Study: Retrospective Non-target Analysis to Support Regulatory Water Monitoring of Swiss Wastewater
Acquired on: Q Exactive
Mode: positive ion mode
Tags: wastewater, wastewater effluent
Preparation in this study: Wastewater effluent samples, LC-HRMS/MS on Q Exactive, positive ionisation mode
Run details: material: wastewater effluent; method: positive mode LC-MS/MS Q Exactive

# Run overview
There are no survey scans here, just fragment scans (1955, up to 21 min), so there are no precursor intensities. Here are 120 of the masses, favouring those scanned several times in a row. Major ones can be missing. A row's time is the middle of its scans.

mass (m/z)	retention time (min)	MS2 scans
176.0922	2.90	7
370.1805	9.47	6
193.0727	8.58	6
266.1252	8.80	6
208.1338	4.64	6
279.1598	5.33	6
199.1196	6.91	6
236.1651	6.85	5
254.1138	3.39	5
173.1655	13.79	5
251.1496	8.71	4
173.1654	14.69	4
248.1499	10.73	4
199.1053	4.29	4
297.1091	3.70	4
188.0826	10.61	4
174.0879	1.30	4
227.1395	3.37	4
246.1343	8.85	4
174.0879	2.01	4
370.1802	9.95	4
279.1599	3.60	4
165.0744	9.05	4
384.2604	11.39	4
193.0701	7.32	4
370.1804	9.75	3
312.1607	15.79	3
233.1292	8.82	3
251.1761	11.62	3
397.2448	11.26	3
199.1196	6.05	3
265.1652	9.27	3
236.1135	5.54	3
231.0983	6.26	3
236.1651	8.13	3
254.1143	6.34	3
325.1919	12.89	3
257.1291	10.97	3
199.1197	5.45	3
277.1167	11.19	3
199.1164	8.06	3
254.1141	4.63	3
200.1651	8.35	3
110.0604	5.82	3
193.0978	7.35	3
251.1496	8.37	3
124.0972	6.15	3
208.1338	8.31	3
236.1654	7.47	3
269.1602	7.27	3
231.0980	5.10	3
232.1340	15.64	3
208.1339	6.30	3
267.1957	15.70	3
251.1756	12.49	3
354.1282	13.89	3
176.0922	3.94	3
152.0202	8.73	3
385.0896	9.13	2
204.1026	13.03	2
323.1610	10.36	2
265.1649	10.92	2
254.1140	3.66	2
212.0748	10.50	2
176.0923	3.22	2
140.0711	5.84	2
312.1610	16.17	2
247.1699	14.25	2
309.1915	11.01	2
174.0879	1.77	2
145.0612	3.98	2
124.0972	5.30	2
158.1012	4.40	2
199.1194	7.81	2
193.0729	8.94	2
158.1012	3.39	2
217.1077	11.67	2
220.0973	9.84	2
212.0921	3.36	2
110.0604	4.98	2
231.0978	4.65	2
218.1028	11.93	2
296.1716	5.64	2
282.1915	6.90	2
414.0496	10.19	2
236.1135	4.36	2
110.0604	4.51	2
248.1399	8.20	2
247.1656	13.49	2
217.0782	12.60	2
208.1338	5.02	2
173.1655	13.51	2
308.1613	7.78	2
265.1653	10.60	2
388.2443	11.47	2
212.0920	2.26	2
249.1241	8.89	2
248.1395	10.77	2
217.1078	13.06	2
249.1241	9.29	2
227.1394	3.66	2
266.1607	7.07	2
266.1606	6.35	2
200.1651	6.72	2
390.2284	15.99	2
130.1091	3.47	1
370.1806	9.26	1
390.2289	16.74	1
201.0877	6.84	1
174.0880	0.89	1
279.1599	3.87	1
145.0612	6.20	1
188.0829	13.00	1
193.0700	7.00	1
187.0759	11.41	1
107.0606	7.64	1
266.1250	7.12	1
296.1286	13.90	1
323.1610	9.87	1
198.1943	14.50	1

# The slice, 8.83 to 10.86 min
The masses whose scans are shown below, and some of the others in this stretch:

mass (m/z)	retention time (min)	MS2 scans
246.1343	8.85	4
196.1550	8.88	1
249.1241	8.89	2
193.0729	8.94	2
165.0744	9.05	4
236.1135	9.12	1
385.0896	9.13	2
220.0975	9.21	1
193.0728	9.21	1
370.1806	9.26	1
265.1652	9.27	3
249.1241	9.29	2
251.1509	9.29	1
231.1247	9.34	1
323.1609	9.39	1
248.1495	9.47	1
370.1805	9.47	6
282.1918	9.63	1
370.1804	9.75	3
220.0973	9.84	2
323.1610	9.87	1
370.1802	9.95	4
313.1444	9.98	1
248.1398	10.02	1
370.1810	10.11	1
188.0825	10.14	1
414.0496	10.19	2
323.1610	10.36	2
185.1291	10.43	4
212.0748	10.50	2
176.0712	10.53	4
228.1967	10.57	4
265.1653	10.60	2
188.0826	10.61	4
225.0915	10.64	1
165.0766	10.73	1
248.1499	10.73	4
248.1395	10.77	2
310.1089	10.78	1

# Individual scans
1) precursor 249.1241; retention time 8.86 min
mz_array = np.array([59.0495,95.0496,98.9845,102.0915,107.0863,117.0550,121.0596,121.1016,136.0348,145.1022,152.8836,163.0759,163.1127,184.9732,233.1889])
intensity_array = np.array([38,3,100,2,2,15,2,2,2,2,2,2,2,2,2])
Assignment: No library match. No formula scored well. Small ions: 117.0550 C5H9O3+, 59.0495 C3H7O+.

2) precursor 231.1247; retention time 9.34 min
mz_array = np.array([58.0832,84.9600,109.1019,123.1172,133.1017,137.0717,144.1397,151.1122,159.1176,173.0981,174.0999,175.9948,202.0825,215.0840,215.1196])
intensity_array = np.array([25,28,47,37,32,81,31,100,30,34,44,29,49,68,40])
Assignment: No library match. No formula scored well. Small ions: 159.1176 C12H15+, 151.1122 C10H15O+, 137.0717 C7H9N2O+, 123.1172 C9H15+, 109.1019 C8H13+.

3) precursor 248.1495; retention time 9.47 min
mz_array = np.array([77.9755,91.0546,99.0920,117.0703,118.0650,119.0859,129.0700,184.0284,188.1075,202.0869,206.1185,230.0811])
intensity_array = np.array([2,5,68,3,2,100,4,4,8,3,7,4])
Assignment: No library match. No formula scored well. Small ions: 99.0920 C5H11N2+.

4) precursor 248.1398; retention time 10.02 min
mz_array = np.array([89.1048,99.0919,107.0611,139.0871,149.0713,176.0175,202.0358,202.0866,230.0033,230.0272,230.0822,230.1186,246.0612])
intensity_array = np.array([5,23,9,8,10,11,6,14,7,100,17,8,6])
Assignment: The ion is C13H18N3O2+. A better scan would help confirm this. Much of the strong signal is not assigned to this ion.

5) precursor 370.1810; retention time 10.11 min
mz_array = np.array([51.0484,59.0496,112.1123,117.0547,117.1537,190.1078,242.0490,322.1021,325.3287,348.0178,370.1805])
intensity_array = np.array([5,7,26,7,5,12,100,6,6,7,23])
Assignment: [M+H]+ of C17H27N3O4S, probably Amisulpride, CCN1CCCC1CNC(=O)c1cc(S(=O)(=O)CC)c(N)cc1OC. Likely class: Benzene and substituted derivatives.
Possible structures for C17H27N3O4S [M+H]+ (probability):
0.88 Amisulpride, CCN1CCCC1CNC(=O)c1cc(S(=O)(=O)CC)c(N)cc1OC
0.12 other
Fragment ions:
59.0496 C3H7O+
112.1123 C7H14N+ (piece *CC1CCCN1CC)
117.0547 C5H9O3+
190.1078 C8H16NO4+
242.0490 C10H12NO4S+ (piece *C(=O)c1cc(S(=O)(=O)CC)c(N)cc1OC)
370.1805 precursor

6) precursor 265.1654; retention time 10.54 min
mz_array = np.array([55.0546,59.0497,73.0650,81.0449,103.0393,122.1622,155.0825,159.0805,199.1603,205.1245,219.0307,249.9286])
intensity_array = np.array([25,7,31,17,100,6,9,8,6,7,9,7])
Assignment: C12H25O6+; most likely C12H24O6 as [M+H]+. No structure assigned.
Fragment ions:
55.0546 C4H7+
59.0497 C3H7O+
73.0650 C4H9O+
103.0393 C4H7O3+

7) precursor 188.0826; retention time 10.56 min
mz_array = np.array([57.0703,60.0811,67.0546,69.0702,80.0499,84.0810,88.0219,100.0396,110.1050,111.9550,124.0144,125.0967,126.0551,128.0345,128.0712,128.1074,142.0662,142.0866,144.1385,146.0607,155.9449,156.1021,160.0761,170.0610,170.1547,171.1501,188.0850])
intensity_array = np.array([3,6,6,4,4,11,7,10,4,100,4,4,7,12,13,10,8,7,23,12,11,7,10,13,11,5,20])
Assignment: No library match. No formula scored well. Small ions: 128.1074 C7H14NO+, 84.0810 C5H10N+, 67.0546 C5H7+, 60.0811 C3H10N+.

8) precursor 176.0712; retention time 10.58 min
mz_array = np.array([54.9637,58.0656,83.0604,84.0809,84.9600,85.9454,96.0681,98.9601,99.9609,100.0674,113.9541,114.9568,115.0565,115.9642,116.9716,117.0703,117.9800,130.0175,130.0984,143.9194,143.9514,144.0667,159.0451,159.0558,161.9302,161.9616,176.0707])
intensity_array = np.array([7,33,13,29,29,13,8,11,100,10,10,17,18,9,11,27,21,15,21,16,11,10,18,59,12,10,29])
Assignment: Best ion formula, uncertain: C10H10NO2+. A better scan would help confirm this.

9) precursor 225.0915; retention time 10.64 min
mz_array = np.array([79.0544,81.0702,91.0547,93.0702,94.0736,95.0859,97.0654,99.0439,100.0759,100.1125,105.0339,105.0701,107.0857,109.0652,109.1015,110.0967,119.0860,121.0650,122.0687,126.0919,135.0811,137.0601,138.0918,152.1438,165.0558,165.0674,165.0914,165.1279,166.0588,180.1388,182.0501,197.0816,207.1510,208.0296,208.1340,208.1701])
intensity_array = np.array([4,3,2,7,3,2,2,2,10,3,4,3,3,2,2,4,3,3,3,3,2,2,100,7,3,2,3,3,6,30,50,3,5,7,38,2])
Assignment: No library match. No formula scored well. Small ions: 100.0759 C5H10NO+, 93.0702 C7H9+.

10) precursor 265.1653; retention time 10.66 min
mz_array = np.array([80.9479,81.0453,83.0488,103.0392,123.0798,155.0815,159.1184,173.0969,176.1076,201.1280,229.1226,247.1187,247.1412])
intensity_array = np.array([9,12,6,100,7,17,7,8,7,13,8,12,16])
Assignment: Best ion formula, uncertain: C12H25O6+. A better scan would help confirm this.
Possible structures for C12H24O6 [M+H]+ (probability):
0.09 CCCCOCCOCCOCCOC(=O)CO (in silico)
0.04 2-[2-[2-(2-butoxyethoxy)ethoxy]ethoxy]acetic acid, CCCCOCCOCCOCCOCC(=O)O
0.03 butyl 2-[2-[2-(2-hydroxyethoxy)ethoxy]ethoxy]acetate, CCCCOC(=O)COCCOCCOCCO
0.84 other
Fragment ions:
83.0488 C5H7O+
103.0392 C4H7O3+

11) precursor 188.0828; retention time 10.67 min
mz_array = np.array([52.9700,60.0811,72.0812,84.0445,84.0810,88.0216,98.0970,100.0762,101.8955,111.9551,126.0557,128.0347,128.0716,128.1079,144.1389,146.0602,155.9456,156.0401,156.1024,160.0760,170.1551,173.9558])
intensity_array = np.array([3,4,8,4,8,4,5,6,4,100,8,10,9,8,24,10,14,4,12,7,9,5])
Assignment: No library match. No formula scored well. Small ions: 146.0602 C9H8NO+, 128.1079 C7H14NO+, 100.0762 C5H10NO+, 84.0810 C5H10N+, 72.0812 C4H10N+.

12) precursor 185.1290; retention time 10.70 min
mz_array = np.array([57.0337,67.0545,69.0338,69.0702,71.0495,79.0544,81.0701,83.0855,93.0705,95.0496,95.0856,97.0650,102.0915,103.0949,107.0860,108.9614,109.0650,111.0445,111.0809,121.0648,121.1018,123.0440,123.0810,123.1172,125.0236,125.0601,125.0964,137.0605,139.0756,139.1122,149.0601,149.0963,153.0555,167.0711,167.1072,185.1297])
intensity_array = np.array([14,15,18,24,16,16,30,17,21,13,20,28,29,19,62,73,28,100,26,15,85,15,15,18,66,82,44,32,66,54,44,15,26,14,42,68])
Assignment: Best ion formula, uncertain: C9H17N2O2+. This spectrum alone may not be enough to confirm it.
Fragment ions:
57.0337 C3H5O+
67.0545 C5H7+
69.0338 C4H5O+
69.0702 C5H9+
71.0495 C4H7O+
79.0544 C6H7+
81.0701 C6H9+
83.0855 C6H11+
93.0705 C7H9+ loss of C2H8N2O2
95.0496 C6H7O+ loss of C3H10N2O
95.0856 C7H11+ loss of C2H6N2O2
97.0650 C6H9O+ loss of C3H8N2O
102.0915 C5H12NO+ loss of C4H5NO
107.0860 C8H11+ loss of CH6N2O2
109.0650 C7H9O+ loss of C2H8N2O
111.0445 C6H7O2+ loss of C3H10N2
111.0809 C7H11O+ loss of C2H6N2O
121.0648 C8H9O+
123.0810 C8H11O+ loss of CH6N2O
125.0601 C7H9O2+ loss of C2H8N2
125.0964 C8H13O+ loss of CH4N2O
139.0756 C8H11O2+ loss of CH6N2
185.1297 precursor

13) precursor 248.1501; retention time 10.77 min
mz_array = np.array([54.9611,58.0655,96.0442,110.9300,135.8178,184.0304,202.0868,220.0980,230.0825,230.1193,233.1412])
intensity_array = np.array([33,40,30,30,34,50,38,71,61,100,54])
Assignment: Best ion formula, uncertain: C11H22NO5+. This spectrum alone may not be enough to confirm it.

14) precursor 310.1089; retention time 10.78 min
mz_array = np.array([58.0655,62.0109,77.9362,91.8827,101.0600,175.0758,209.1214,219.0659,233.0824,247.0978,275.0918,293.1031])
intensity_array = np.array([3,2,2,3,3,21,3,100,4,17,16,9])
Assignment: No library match. Ranked ion formulas (unconfirmed): C15H17FNO5+, score 0.18.

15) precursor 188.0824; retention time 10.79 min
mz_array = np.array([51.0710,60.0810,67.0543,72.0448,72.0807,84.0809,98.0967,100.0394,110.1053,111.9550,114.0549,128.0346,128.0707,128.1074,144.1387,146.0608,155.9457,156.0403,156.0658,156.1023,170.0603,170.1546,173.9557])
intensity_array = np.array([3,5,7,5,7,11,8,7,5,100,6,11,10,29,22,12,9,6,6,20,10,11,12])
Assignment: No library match. No formula scored well. Small ions: 128.1074 C7H14NO+, 98.0967 C6H12N+, 84.0809 C5H10N+, 72.0807 C4H10N+, 67.0543 C5H7+, 60.0810 C3H10N+.

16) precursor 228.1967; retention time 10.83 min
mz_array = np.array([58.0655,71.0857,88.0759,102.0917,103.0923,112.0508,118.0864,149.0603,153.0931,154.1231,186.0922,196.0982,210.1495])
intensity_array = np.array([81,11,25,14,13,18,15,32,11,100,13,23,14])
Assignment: Best ion formula, uncertain: C13H26NO2+.
Fragment ions:
58.0655 C3H8N+
71.0857 C5H11+
88.0759 C4H10NO+
102.0917 C5H12NO+
118.0864 C5H12NO2+
154.1231 C9H16NO+ loss of C4H10O

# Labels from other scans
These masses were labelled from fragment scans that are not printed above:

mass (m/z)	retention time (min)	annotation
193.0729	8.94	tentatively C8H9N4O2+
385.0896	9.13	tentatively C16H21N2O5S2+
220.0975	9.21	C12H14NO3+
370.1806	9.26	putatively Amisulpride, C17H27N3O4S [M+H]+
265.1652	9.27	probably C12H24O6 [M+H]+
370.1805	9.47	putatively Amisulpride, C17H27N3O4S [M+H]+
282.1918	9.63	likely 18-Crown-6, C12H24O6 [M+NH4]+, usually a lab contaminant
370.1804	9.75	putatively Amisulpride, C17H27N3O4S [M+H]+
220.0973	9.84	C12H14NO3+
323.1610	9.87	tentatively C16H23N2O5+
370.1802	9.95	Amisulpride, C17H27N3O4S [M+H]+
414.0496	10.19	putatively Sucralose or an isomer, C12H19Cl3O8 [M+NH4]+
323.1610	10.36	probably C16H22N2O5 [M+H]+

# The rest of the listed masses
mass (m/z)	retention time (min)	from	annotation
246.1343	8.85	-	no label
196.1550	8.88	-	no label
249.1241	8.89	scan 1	no label
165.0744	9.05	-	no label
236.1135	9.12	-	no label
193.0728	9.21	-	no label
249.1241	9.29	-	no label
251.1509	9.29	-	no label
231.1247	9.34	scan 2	no label
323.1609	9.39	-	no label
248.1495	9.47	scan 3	no label
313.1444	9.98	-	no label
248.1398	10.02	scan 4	probably C13H18N3O2+ (the spectrum may be mixed)
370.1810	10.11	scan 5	likely Amisulpride, C17H27N3O4S [M+H]+
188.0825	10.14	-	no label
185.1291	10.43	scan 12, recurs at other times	tentatively C9H17N2O2+ (perhaps background, or a peak's tail)
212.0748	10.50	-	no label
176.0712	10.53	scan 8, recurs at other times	tentatively C10H10NO2+ (perhaps background, or a peak's tail)
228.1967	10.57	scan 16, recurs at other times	tentatively C13H26NO2+ (perhaps background, or a peak's tail)
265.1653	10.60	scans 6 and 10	probably C12H24O6 [M+H]+
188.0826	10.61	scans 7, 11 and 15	no label
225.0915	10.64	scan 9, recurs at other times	no label (perhaps background, or a peak's tail)
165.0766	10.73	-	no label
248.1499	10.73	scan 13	tentatively C11H22NO5+
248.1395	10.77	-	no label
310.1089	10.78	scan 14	no label